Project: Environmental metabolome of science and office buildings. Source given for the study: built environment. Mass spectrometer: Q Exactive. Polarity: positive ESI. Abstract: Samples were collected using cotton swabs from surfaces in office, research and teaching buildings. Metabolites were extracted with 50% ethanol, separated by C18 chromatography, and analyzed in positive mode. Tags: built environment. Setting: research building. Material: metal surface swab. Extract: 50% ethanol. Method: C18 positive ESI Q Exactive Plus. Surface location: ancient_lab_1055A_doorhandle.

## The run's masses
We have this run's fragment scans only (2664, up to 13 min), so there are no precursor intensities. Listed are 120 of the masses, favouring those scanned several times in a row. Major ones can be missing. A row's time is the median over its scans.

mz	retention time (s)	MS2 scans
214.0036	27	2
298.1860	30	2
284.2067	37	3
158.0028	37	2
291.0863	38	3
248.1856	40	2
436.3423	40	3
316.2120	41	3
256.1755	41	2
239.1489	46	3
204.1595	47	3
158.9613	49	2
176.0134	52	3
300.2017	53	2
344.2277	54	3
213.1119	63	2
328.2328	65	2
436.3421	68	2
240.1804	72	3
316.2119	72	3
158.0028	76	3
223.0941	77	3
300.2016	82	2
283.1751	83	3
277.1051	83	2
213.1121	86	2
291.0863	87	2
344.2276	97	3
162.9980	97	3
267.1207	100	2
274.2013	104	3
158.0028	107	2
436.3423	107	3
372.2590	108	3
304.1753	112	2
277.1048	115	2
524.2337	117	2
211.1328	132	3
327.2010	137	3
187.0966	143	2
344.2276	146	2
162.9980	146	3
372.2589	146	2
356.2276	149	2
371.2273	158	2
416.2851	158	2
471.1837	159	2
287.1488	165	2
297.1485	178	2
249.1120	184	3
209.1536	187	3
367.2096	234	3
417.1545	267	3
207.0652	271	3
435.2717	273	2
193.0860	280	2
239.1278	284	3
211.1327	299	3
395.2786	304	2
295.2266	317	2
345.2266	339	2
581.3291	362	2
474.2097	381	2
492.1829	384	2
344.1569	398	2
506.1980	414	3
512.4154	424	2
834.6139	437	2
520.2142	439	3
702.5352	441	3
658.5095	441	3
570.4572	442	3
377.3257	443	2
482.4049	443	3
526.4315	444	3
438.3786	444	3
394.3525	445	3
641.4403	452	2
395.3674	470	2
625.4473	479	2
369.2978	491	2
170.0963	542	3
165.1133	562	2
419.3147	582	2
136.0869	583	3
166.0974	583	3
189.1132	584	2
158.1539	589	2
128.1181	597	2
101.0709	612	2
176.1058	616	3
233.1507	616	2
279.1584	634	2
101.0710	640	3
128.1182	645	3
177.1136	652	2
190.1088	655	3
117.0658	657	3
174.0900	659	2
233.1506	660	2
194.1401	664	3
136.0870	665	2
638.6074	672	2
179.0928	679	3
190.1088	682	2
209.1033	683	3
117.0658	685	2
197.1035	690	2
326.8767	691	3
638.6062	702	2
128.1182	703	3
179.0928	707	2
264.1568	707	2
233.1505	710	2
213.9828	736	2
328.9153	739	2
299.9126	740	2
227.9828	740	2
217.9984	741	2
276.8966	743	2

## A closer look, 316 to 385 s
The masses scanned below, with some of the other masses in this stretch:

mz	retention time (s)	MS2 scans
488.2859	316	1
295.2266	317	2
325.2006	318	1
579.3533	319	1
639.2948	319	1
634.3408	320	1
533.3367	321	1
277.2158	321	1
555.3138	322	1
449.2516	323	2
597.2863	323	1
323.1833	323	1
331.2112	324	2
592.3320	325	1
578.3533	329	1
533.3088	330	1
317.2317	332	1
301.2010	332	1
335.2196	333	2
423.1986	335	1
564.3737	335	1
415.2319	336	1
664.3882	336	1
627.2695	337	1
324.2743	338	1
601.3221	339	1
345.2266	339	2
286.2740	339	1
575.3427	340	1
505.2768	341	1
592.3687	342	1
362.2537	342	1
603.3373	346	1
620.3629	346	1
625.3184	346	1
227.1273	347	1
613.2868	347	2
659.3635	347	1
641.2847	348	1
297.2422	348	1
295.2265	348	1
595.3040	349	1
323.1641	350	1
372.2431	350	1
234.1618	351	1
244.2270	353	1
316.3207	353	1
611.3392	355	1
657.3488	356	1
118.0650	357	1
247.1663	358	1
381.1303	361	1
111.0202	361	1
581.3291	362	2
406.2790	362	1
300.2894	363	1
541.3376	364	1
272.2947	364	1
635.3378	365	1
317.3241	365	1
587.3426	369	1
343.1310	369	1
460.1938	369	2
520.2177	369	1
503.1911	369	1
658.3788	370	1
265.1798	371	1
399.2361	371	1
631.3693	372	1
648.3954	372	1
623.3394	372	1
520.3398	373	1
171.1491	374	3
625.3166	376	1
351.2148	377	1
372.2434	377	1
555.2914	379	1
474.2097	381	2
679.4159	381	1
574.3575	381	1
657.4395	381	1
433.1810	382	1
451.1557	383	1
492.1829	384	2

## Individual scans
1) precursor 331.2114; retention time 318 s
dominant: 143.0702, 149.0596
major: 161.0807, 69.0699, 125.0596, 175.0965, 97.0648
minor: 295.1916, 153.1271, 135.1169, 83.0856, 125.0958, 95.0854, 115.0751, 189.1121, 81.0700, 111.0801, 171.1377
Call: C17H31O6+; most likely C17H30O6 as [M+H]+. No structure assigned. Confidence 0.94.
Fragment ions: m/z 69.0699 C5H9+ | m/z 81.0700 C6H9+ | m/z 83.0856 C6H11+ | m/z 95.0854 C7H11+ | m/z 97.0648 C6H9O+ | m/z 111.0801 C7H11O+ | m/z 115.0751 C6H11O2+ | m/z 125.0596 C7H9O2+ | m/z 125.0958 C8H13O+ | m/z 135.1169 C10H15+ | m/z 143.0702 C7H11O3+ | m/z 149.0596 C9H9O2+ | m/z 153.1271 C10H17O+ | m/z 161.0807 C7H13O4+ | m/z 171.1377 C10H19O2+ | m/z 175.0965 C8H15O4+ | m/z 189.1121 C9H17O4+

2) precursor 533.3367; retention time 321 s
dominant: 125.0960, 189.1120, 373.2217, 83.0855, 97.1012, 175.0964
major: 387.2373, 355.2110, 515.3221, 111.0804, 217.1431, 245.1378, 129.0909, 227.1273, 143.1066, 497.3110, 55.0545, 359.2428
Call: By mass alone: 143.1066 C8H15O2+, 129.0909 C7H13O2+, 125.0960 C8H13O+, 111.0804 C7H11O+, 97.1012 C7H13+, 83.0855 C6H11+, 55.0545 C4H7+. Candidate ion formulas, none certain: C25H49N4O6S+ 0.43.

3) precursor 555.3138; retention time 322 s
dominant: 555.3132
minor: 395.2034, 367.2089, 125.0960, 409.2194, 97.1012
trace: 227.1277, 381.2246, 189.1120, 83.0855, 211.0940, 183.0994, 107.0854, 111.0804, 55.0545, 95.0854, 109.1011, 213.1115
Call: Ion formula probably C27H48NaO10+.
Fragment ions: m/z 55.0545 C4H7+ | m/z 83.0855 C6H11+ | m/z 95.0854 C7H11+ | m/z 97.1012 C7H13+ | m/z 107.0854 C8H11+ | m/z 109.1011 C8H13+ | m/z 111.0804 C7H11O+ | m/z 125.0960 C8H13O+ | m/z 183.0994 C8H16NaO3+ | m/z 189.1120 C9H17O4+ | m/z 211.0940 C9H16NaO4+ | m/z 213.1115 C11H17O4+ | m/z 227.1277 C12H19O4+ | m/z 367.2089 C18H32NaO6+ | m/z 381.2246 C19H34NaO6+ | m/z 395.2034 C19H32NaO7+ | m/z 409.2194 C20H34NaO7+ | m/z 555.3132 precursor

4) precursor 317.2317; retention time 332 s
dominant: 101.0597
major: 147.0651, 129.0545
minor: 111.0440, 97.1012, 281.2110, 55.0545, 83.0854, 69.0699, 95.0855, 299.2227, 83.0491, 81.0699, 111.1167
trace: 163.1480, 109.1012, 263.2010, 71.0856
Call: C17H33O5+; most likely C17H32O5 as [M+H]+. No structure assigned. Confidence 0.97.
Fragment ions: m/z 55.0545 C4H7+ | m/z 69.0699 C5H9+ | m/z 81.0699 C6H9+ | m/z 83.0491 C5H7O+ | m/z 83.0854 C6H11+ | m/z 95.0855 C7H11+ | m/z 97.1012 C7H13+ | m/z 101.0597 C5H9O2+ | m/z 111.0440 C6H7O2+ | m/z 111.1167 C8H15+ | m/z 129.0545 C6H9O3+ | m/z 147.0651 C6H11O4+ | m/z 281.2110 C17H29O3+

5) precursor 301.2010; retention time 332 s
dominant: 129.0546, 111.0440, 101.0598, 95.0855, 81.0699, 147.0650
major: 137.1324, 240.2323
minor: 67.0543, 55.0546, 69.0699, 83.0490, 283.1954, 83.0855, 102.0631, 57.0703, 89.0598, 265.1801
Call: The ion is C16H29O5+. Confidence 0.98.
Fragment ions: m/z 55.0546 C4H7+ | m/z 57.0703 C4H9+ | m/z 67.0543 C5H7+ | m/z 69.0699 C5H9+ | m/z 81.0699 C6H9+ | m/z 83.0490 C5H7O+ | m/z 83.0855 C6H11+ | m/z 89.0598 C4H9O2+ | m/z 95.0855 C7H11+ | m/z 101.0598 C5H9O2+ | m/z 111.0440 C6H7O2+ | m/z 129.0546 C6H9O3+ | m/z 137.1324 C10H17+ | m/z 147.0650 C6H11O4+ | m/z 265.1801 C16H25O3+

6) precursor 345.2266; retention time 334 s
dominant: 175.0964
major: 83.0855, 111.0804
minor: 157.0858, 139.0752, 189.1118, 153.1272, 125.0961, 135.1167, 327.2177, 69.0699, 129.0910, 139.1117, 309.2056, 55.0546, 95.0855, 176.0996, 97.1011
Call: C18H33O6+; most likely C18H32O6 as [M+H]+. No structure assigned. Confidence 0.97.
Fragment ions: m/z 55.0546 C4H7+ | m/z 69.0699 C5H9+ | m/z 83.0855 C6H11+ | m/z 95.0855 C7H11+ | m/z 97.1011 C7H13+ | m/z 111.0804 C7H11O+ | m/z 125.0961 C8H13O+ | m/z 129.0910 C7H13O2+ | m/z 135.1167 C10H15+ | m/z 139.0752 C8H11O2+ | m/z 139.1117 C9H15O+ | m/z 153.1272 C10H17O+ | m/z 157.0858 C8H13O3+ | m/z 175.0964 C8H15O4+ | m/z 189.1118 C9H17O4+ | m/z 309.2056 C18H29O4+
Structure candidates for C18H32O6 [M+H]+, most likely first: O=C(O)CCCCCCCCCOC(=O)CCCCCCC(=O)O (in silico), p=0.10 | something else, p=0.90

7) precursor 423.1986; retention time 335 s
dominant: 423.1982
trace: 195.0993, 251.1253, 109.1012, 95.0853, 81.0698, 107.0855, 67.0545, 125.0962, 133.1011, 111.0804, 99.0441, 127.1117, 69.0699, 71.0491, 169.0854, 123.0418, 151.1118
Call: C20H32NaO8+; most likely C20H32O8 as [M+Na]+. No structure assigned. Confidence 0.95.
Fragment ions: m/z 67.0545 C5H7+ | m/z 69.0699 C5H9+ | m/z 71.0491 C4H7O+ | m/z 81.0698 C6H9+ | m/z 95.0853 C7H11+ | m/z 99.0441 C5H7O2+ | m/z 107.0855 C8H11+ | m/z 109.1012 C8H13+ | m/z 111.0804 C7H11O+ | m/z 123.0418 C5H8NaO2+ | m/z 125.0962 C8H13O+ | m/z 127.1117 C8H15O+ | m/z 133.1011 C10H13+ | m/z 151.1118 C10H15O+ | m/z 169.0854 C9H13O3+ | m/z 195.0993 C9H16NaO3+ | m/z 251.1253 C12H20NaO4+ | m/z 423.1982 precursor
Structure candidates for C20H32O8 [M+Na]+, most likely first: COC1COC(=O)CC2OC2(C)C(C)C(OC)COC(=O)CC2OC2(C)C1C, p=0.08 | CCCCC(O)C=CC(=O)OC1C(C)OC2(CO)C(O)C(C)C(=O)OC2C1C, p=0.05 | something else, p=0.87

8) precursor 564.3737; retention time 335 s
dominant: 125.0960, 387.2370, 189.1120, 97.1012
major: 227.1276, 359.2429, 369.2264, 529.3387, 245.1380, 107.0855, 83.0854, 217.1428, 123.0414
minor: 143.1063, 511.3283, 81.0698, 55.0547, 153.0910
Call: C28H54NO10+; most likely C28H50O10 as [M+NH4]+. No structure assigned. Confidence 0.93.
Fragment ions: m/z 55.0547 C4H7+ | m/z 81.0698 C6H9+ | m/z 83.0854 C6H11+ | m/z 97.1012 C7H13+ | m/z 107.0855 C8H11+ | m/z 125.0960 C8H13O+ | m/z 143.1063 C8H15O2+ | m/z 153.0910 C9H13O2+ | m/z 189.1120 C9H17O4+ | m/z 217.1428 C11H21O4+ | m/z 227.1276 C12H19O4+ | m/z 245.1380 C12H21O5+ | m/z 359.2429 C19H35O6+ | m/z 387.2370 C20H35O7+

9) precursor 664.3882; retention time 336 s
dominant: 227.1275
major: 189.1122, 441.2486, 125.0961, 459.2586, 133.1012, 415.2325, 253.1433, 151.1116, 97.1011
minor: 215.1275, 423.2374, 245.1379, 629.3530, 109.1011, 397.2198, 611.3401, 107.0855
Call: C32H58NO13+; most likely C32H54O13 as [M+NH4]+. No structure assigned. Confidence 0.99.
Fragment ions: m/z 97.1011 C7H13+ | m/z 107.0855 C8H11+ | m/z 109.1011 C8H13+ | m/z 125.0961 C8H13O+ | m/z 133.1012 C10H13+ | m/z 151.1116 C10H15O+ | m/z 189.1122 C9H17O4+ | m/z 215.1275 C11H19O4+ | m/z 227.1275 C12H19O4+ | m/z 245.1379 C12H21O5+ | m/z 253.1433 C14H21O4+ | m/z 415.2325 C21H35O8+ | m/z 441.2486 C23H37O8+ | m/z 459.2586 C23H39O9+ | m/z 629.3530 C32H53O12+

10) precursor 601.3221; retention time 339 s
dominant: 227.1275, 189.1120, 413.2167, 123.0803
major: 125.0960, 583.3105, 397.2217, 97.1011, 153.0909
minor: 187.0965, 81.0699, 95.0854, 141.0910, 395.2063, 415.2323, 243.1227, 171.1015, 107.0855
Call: C30H49O12+; most likely C30H48O12 as [M+H]+. No structure assigned. Confidence 0.93.
Fragment ions: m/z 81.0699 C6H9+ | m/z 95.0854 C7H11+ | m/z 97.1011 C7H13+ | m/z 107.0855 C8H11+ | m/z 123.0803 C8H11O+ | m/z 125.0960 C8H13O+ | m/z 141.0910 C8H13O2+ | m/z 153.0909 C9H13O2+ | m/z 171.1015 C9H15O3+ | m/z 187.0965 C9H15O4+ | m/z 189.1120 C9H17O4+ | m/z 227.1275 C12H19O4+ | m/z 243.1227 C12H19O5+ | m/z 395.2063 C21H31O7+ | m/z 397.2217 C21H33O7+ | m/z 413.2167 C21H33O8+ | m/z 415.2323 C21H35O8+ | m/z 583.3105 C30H47O11+

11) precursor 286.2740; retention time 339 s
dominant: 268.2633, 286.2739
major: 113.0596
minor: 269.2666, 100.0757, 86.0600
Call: C17H36NO2+; most likely C17H35NO2 as [M+H]+. No structure assigned. Confidence 0.93.
Fragment ions: m/z 86.0600 C4H8NO+ | m/z 100.0757 C5H10NO+ | m/z 113.0596 C6H9O2+ | m/z 268.2633 C17H34NO+ | m/z 286.2739 precursor

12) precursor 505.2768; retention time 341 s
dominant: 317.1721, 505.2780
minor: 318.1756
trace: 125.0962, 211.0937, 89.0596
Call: C26H42NaO8+; most likely C26H42O8 as [M+Na]+. No structure assigned. Confidence 0.96.
Fragment ions: m/z 317.1721 C17H26NaO4+ | m/z 505.2780 precursor

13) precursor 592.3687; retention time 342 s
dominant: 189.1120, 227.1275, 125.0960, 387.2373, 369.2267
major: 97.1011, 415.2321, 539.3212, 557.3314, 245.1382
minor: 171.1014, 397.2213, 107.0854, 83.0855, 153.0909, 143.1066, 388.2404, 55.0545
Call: C29H54NO11+; most likely C29H50O11 as [M+NH4]+. No structure assigned. Confidence 1.00.
Fragment ions: m/z 55.0545 C4H7+ | m/z 83.0855 C6H11+ | m/z 97.1011 C7H13+ | m/z 107.0854 C8H11+ | m/z 125.0960 C8H13O+ | m/z 143.1066 C8H15O2+ | m/z 153.0909 C9H13O2+ | m/z 171.1014 C9H15O3+ | m/z 189.1120 C9H17O4+ | m/z 227.1275 C12H19O4+ | m/z 245.1382 C12H21O5+ | m/z 369.2267 C20H33O6+ | m/z 387.2373 C20H35O7+ | m/z 415.2321 C21H35O8+ | m/z 539.3212 C29H47O9+ | m/z 557.3314 C29H49O10+

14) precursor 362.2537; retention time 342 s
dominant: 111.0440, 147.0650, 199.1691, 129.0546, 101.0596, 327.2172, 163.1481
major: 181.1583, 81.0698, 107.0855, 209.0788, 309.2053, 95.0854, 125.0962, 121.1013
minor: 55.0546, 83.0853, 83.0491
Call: Appears at about the same time as scan 6, and the two masses fit one molecule, C18H32O6, as [M+H]+ there and [M+NH4]+ here. The ion is then C18H36NO6+.
Fragment ions: m/z 55.0546 C4H7+ | m/z 81.0698 C6H9+ | m/z 83.0491 C5H7O+ | m/z 83.0853 C6H11+ | m/z 95.0854 C7H11+ | m/z 101.0596 C5H9O2+ | m/z 107.0855 C8H11+ | m/z 111.0440 C6H7O2+ | m/z 121.1013 C9H13+ | m/z 125.0962 C8H13O+ | m/z 129.0546 C6H9O3+ | m/z 147.0650 C6H11O4+ | m/z 163.1481 C12H19+ | m/z 181.1583 C12H21O+ | m/z 199.1691 C12H23O2+ | m/z 309.2053 C18H29O4+ | m/z 327.2172 C18H31O5+
Structure candidates for C18H32O6 [M+NH4]+, most likely first: O=C(O)CCCCCCCCCCCOC(=O)CCCCC(=O)O (in silico), p=0.12 | something else, p=0.88

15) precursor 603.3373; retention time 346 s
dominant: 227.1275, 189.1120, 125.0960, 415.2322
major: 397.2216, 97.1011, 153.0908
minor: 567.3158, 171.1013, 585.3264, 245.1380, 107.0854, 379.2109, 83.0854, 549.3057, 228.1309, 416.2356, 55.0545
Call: The ion is C30H51O12+. Confidence 0.97.
Fragment ions: m/z 55.0545 C4H7+ | m/z 83.0854 C6H11+ | m/z 97.1011 C7H13+ | m/z 107.0854 C8H11+ | m/z 125.0960 C8H13O+ | m/z 153.0908 C9H13O2+ | m/z 171.1013 C9H15O3+ | m/z 189.1120 C9H17O4+ | m/z 227.1275 C12H19O4+ | m/z 245.1380 C12H21O5+ | m/z 379.2109 C21H31O6+ | m/z 397.2216 C21H33O7+ | m/z 415.2322 C21H35O8+ | m/z 549.3057 C30H45O9+ | m/z 567.3158 C30H47O10+ | m/z 585.3264 C30H49O11+

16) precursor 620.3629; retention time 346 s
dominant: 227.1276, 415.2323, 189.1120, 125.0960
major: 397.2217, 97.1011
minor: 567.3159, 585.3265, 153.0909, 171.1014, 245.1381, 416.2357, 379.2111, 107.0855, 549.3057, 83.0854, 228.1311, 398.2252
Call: Ion formula probably C30H54NO12+.
Fragment ions: m/z 83.0854 C6H11+ | m/z 97.1011 C7H13+ | m/z 107.0855 C8H11+ | m/z 125.0960 C8H13O+ | m/z 153.0909 C9H13O2+ | m/z 171.1014 C9H15O3+ | m/z 189.1120 C9H17O4+ | m/z 227.1276 C12H19O4+ | m/z 245.1381 C12H21O5+ | m/z 397.2217 C21H33O7+ | m/z 415.2323 C21H35O8+ | m/z 549.3057 C30H45O9+ | m/z 567.3159 C30H47O10+ | m/z 585.3265 C30H49O11+

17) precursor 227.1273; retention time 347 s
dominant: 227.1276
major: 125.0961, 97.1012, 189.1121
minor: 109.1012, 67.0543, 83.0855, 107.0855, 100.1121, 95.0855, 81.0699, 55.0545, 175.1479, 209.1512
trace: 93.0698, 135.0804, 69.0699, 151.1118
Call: The ion is C12H19O4+. Confidence 0.99.
Fragment ions: m/z 55.0545 C4H7+ | m/z 67.0543 C5H7+ | m/z 69.0699 C5H9+ | m/z 81.0699 C6H9+ | m/z 83.0855 C6H11+ | m/z 93.0698 C7H9+ | m/z 95.0855 C7H11+ | m/z 97.1012 C7H13+ | m/z 107.0855 C8H11+ | m/z 109.1012 C8H13+ | m/z 125.0961 C8H13O+ | m/z 135.0804 C9H11O+ | m/z 151.1118 C10H15O+ | m/z 189.1121 C9H17O4+ | m/z 227.1276 precursor

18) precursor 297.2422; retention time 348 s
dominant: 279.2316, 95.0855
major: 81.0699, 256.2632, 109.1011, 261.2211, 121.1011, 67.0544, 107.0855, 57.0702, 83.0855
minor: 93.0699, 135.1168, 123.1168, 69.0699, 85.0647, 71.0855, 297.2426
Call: The ion is C18H33O3+. Confidence 1.00.
Fragment ions: m/z 57.0702 C4H9+ | m/z 67.0544 C5H7+ | m/z 69.0699 C5H9+ | m/z 71.0855 C5H11+ | m/z 81.0699 C6H9+ | m/z 83.0855 C6H11+ | m/z 85.0647 C5H9O+ | m/z 93.0699 C7H9+ | m/z 95.0855 C7H11+ | m/z 107.0855 C8H11+ | m/z 109.1011 C8H13+ | m/z 121.1011 C9H13+ | m/z 123.1168 C9H15+ | m/z 135.1168 C10H15+ | m/z 261.2211 C18H29O+ | m/z 279.2316 C18H31O2+ | m/z 297.2426 precursor

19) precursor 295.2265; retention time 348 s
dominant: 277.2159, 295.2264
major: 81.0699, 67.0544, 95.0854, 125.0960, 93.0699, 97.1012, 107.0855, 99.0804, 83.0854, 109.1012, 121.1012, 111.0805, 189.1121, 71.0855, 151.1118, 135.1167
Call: The ion is C18H31O3+. Confidence 1.00.
Fragment ions: m/z 67.0544 C5H7+ | m/z 71.0855 C5H11+ | m/z 81.0699 C6H9+ | m/z 83.0854 C6H11+ | m/z 93.0699 C7H9+ | m/z 95.0854 C7H11+ | m/z 97.1012 C7H13+ | m/z 99.0804 C6H11O+ | m/z 107.0855 C8H11+ | m/z 109.1012 C8H13+ | m/z 111.0805 C7H11O+ | m/z 121.1012 C9H13+ | m/z 125.0960 C8H13O+ | m/z 135.1167 C10H15+ | m/z 151.1118 C10H15O+ | m/z 277.2159 C18H29O2+ | m/z 295.2264 precursor

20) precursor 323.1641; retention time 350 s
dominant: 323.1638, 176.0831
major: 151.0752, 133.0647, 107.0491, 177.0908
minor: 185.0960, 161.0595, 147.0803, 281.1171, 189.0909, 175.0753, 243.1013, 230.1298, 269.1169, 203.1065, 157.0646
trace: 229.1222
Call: Ion formula probably C21H23O3+. This ion alone may not settle the call. Confidence 0.65.
Fragment ions: m/z 107.0491 C7H7O+ | m/z 133.0647 C9H9O+ | m/z 147.0803 C10H11O+ | m/z 151.0752 C9H11O2+ | m/z 157.0646 C11H9O+ | m/z 161.0595 C10H9O2+ | m/z 175.0753 C11H11O2+ | m/z 176.0831 C11H12O2+• | m/z 177.0908 C11H13O2+ | m/z 185.0960 C13H13O+ | m/z 189.0909 C12H13O2+ | m/z 203.1065 C13H15O2+ | m/z 229.1222 C15H17O2+ | m/z 230.1298 C15H18O2+• | m/z 243.1013 C15H15O3+ | m/z 269.1169 C17H17O3+ | m/z 281.1171 C18H17O3+ | m/z 323.1638 precursor

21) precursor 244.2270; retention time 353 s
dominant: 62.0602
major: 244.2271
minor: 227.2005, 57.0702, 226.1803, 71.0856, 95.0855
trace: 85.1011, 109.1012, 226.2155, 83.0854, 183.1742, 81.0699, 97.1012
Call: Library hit: N-lauroylethanolamine; C14H29NO2; [M+H]+; CCCCCCCCCCCC(=O)NCCO. In shorthand, NAE 12:0. The spectrum does not place double bonds or branches. Belongs to Organic nitrogen compounds > Organonitrogen compounds.
Fragment ions: m/z 57.0702 C4H9+ | m/z 62.0602 C2H8NO+ | m/z 71.0856 C5H11+ | m/z 81.0699 C6H9+ | m/z 95.0855 C7H11+ | m/z 109.1012 C8H13+ | m/z 183.1742 C12H23O+ | m/z 226.2155 C14H28NO+ | m/z 227.2005 C14H27O2+ | m/z 244.2271 precursor

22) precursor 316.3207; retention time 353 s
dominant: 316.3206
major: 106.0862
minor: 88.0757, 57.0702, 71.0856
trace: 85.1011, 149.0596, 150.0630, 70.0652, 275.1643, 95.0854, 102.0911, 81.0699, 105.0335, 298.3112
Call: The ion is C19H42NO2+. Confidence 1.00.
Fragment ions: m/z 57.0702 C4H9+ | m/z 71.0856 C5H11+ | m/z 85.1011 C6H13+ | m/z 316.3206 precursor

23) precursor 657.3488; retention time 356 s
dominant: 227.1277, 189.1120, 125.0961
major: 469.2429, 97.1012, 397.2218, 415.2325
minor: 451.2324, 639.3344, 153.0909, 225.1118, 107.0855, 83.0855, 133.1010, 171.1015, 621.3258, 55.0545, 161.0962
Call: C33H53O13+; most likely C33H52O13 as [M+H]+. No structure assigned. Confidence 0.92. Class: Carboxylic acids and derivatives.
Fragment ions: m/z 55.0545 C4H7+ | m/z 83.0855 C6H11+ | m/z 97.1012 C7H13+ | m/z 107.0855 C8H11+ | m/z 125.0961 C8H13O+ | m/z 133.1010 C10H13+ | m/z 153.0909 C9H13O2+ | m/z 161.0962 C11H13O+ | m/z 171.1015 C9H15O3+ | m/z 189.1120 C9H17O4+ | m/z 225.1118 C12H17O4+ | m/z 227.1277 C12H19O4+ | m/z 397.2218 C21H33O7+ | m/z 415.2325 C21H35O8+ | m/z 451.2324 C24H35O8+ | m/z 469.2429 C24H37O9+ | m/z 621.3258 C33H49O11+

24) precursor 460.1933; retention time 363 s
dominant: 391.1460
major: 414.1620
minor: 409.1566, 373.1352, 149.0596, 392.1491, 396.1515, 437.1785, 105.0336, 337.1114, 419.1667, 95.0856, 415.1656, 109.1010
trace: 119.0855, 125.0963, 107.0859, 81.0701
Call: By mass alone: 109.1010 C8H13+, 95.0856 C7H11+.

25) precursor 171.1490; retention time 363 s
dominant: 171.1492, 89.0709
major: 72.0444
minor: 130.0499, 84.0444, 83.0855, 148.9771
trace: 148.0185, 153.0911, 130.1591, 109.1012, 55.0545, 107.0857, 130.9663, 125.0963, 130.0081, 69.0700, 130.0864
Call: C9H19N2O+; most likely C9H18N2O as [M+H]+. No structure assigned. Confidence 0.92.
Fragment ions: m/z 72.0444 C3H6NO+ | m/z 83.0855 C6H11+ | m/z 84.0444 C4H6NO+ | m/z 89.0709 C3H9N2O+ | m/z 171.1492 precursor
Structure candidates for C9H18N2O [M+H]+, most likely first: 3-Cyclohexyl-1,1-dimethylurea, CN(C)C(=O)NC1CCCCC1, p=0.14 | something else, p=0.86

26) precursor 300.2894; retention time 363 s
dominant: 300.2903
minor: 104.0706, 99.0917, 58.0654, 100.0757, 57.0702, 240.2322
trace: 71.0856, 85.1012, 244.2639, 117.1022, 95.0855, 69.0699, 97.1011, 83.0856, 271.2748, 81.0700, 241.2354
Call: The ion is C18H38NO2+. Confidence 1.00.
Fragment ions: m/z 57.0702 C4H9+ | m/z 58.0654 C3H8N+ | m/z 69.0699 C5H9+ | m/z 71.0856 C5H11+ | m/z 81.0700 C6H9+ | m/z 83.0856 C6H11+ | m/z 85.1012 C6H13+ | m/z 95.0855 C7H11+ | m/z 97.1011 C7H13+ | m/z 100.0757 C5H10NO+ | m/z 104.0706 C4H10NO2+ | m/z 240.2322 C15H30NO+ | m/z 244.2639 C15H34NO+ | m/z 300.2903 precursor

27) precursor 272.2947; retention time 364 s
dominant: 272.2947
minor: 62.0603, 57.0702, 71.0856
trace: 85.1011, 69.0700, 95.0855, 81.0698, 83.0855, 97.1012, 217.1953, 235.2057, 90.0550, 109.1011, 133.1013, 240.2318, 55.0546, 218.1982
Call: C17H38NO+; most likely C17H37NO as [M+H]+. No structure assigned. Confidence 0.98.
Fragment ions: m/z 55.0546 C4H7+ | m/z 57.0702 C4H9+ | m/z 62.0603 C2H8NO+ | m/z 69.0700 C5H9+ | m/z 71.0856 C5H11+ | m/z 81.0698 C6H9+ | m/z 83.0855 C6H11+ | m/z 85.1011 C6H13+ | m/z 95.0855 C7H11+ | m/z 97.1012 C7H13+ | m/z 109.1011 C8H13+ | m/z 272.2947 precursor

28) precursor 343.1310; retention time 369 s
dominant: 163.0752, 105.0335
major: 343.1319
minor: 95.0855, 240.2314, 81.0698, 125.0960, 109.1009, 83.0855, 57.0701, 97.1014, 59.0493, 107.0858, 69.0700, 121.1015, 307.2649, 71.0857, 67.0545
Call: By mass alone: 125.0960 C8H13O+, 121.1015 C9H13+, 109.1009 C8H13+, 107.0858 C8H11+, 97.1014 C7H13+, 95.0855 C7H11+, 83.0855 C6H11+, 81.0698 C6H9+, 71.0857 C5H11+, 69.0700 C5H9+, 67.0545 C5H7+, 59.0493 C3H7O+, 57.0701 C4H9+. Candidate ion formulas, none certain: C16H24O6P+ 0.24.

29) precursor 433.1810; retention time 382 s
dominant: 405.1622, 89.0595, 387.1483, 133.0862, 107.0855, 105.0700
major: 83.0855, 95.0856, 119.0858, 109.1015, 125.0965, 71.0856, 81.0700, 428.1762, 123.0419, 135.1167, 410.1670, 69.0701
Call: By mass alone: 135.1167 C10H15+, 133.0862 C6H13O3+, 125.0965 C8H13O+, 119.0858 C9H11+, 109.1015 C8H13+, 107.0855 C8H11+, 105.0700 C8H9+, 95.0856 C7H11+, 89.0595 C4H9O2+, 83.0855 C6H11+, 81.0700 C6H9+, 71.0856 C5H11+, 69.0701 C5H9+.

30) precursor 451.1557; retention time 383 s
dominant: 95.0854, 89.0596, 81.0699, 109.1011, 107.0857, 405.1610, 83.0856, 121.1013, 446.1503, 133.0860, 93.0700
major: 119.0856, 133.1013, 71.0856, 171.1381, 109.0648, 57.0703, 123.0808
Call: By mass alone: 171.1381 C10H19O2+, 133.1013 C10H13+, 133.0860 C6H13O3+, 123.0808 C8H11O+, 121.1013 C9H13+, 119.0856 C9H11+, 109.1011 C8H13+, 109.0648 C7H9O+, 107.0857 C8H11+, 95.0854 C7H11+, 93.0700 C7H9+, 89.0596 C4H9O2+, 83.0856 C6H11+, 81.0699 C6H9+, 71.0856 C5H11+, 57.0703 C4H9+.

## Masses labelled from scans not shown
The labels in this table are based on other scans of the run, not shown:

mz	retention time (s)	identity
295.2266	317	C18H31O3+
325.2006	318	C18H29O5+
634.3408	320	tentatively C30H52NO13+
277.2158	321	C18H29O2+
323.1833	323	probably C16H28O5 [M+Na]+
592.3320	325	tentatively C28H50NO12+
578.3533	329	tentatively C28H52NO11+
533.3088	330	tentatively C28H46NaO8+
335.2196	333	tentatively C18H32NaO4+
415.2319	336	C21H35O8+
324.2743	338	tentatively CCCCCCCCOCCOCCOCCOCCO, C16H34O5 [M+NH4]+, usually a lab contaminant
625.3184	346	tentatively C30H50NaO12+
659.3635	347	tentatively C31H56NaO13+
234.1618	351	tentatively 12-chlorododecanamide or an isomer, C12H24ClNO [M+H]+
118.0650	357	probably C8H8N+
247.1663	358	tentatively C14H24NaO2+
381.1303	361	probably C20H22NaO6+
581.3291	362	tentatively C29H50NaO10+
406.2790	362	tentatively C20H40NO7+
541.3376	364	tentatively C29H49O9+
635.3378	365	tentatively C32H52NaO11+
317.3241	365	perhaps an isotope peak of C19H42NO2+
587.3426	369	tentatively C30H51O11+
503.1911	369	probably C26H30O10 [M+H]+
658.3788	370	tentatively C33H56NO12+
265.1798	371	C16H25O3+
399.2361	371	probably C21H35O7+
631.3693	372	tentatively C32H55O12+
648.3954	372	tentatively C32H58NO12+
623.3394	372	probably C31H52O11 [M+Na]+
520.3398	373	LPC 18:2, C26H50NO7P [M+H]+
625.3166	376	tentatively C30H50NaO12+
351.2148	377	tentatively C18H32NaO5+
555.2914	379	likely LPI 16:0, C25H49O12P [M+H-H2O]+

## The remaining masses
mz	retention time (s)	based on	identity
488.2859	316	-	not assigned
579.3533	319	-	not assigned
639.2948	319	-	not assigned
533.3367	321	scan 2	not assigned
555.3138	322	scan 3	tentatively C27H48NaO10+
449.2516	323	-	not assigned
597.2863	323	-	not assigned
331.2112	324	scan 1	probably C17H30O6 [M+H]+
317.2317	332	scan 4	probably C17H32O5 [M+H]+
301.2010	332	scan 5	C16H29O5+
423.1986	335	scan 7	probably C20H32O8 [M+Na]+
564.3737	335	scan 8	probably C28H50O10 [M+NH4]+
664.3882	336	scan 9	probably C32H54O13 [M+NH4]+
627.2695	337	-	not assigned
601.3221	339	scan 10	probably C30H48O12 [M+H]+
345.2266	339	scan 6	probably C18H32O6 [M+H]+
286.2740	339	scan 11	probably C17H35NO2 [M+H]+
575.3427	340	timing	probably [M+H]+ of the molecule that gives 592.3687 (C29H50O11)
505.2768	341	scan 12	probably C26H42O8 [M+Na]+
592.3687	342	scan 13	probably C29H50O11 [M+NH4]+
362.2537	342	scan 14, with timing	probably [M+NH4]+ of the molecule that gives 345.2266 (C18H32O6)
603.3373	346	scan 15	C30H51O12+
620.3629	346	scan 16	tentatively C30H54NO12+
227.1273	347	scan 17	C12H19O4+
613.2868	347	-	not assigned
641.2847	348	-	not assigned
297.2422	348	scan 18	C18H33O3+
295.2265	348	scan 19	C18H31O3+
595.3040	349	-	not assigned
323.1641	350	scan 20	tentatively C21H23O3+
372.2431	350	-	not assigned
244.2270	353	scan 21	putatively N-lauroylethanolamine or an isomer, C14H29NO2 [M+H]+
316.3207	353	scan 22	C19H42NO2+
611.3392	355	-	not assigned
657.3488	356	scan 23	probably C33H52O13 [M+H]+
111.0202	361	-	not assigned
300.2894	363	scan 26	C18H38NO2+
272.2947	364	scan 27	probably C17H37NO [M+H]+
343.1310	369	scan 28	not assigned
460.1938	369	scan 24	not assigned
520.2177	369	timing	probably [M+NH4]+ of the molecule that gives 503.1911 (C26H30O10)
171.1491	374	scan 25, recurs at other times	probably C9H18N2O [M+H]+ (perhaps background, or a peak's tail)
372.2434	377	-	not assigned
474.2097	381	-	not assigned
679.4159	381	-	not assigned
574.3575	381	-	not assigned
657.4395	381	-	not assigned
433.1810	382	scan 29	not assigned
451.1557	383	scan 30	not assigned
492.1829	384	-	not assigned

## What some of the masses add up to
- At 339 s, 2 masses probably come from one molecule, C18H32O6: 345.2266 [M+H]+ and 362.2537 [M+NH4]+.
- At 342 s, 2 masses probably come from one molecule, C29H50O11: 592.3687 [M+NH4]+ and 575.3427 [M+H]+.
- At 369 s, 2 masses probably come from one molecule, C26H30O10: 503.1911 [M+H]+ and 520.2177 [M+NH4]+.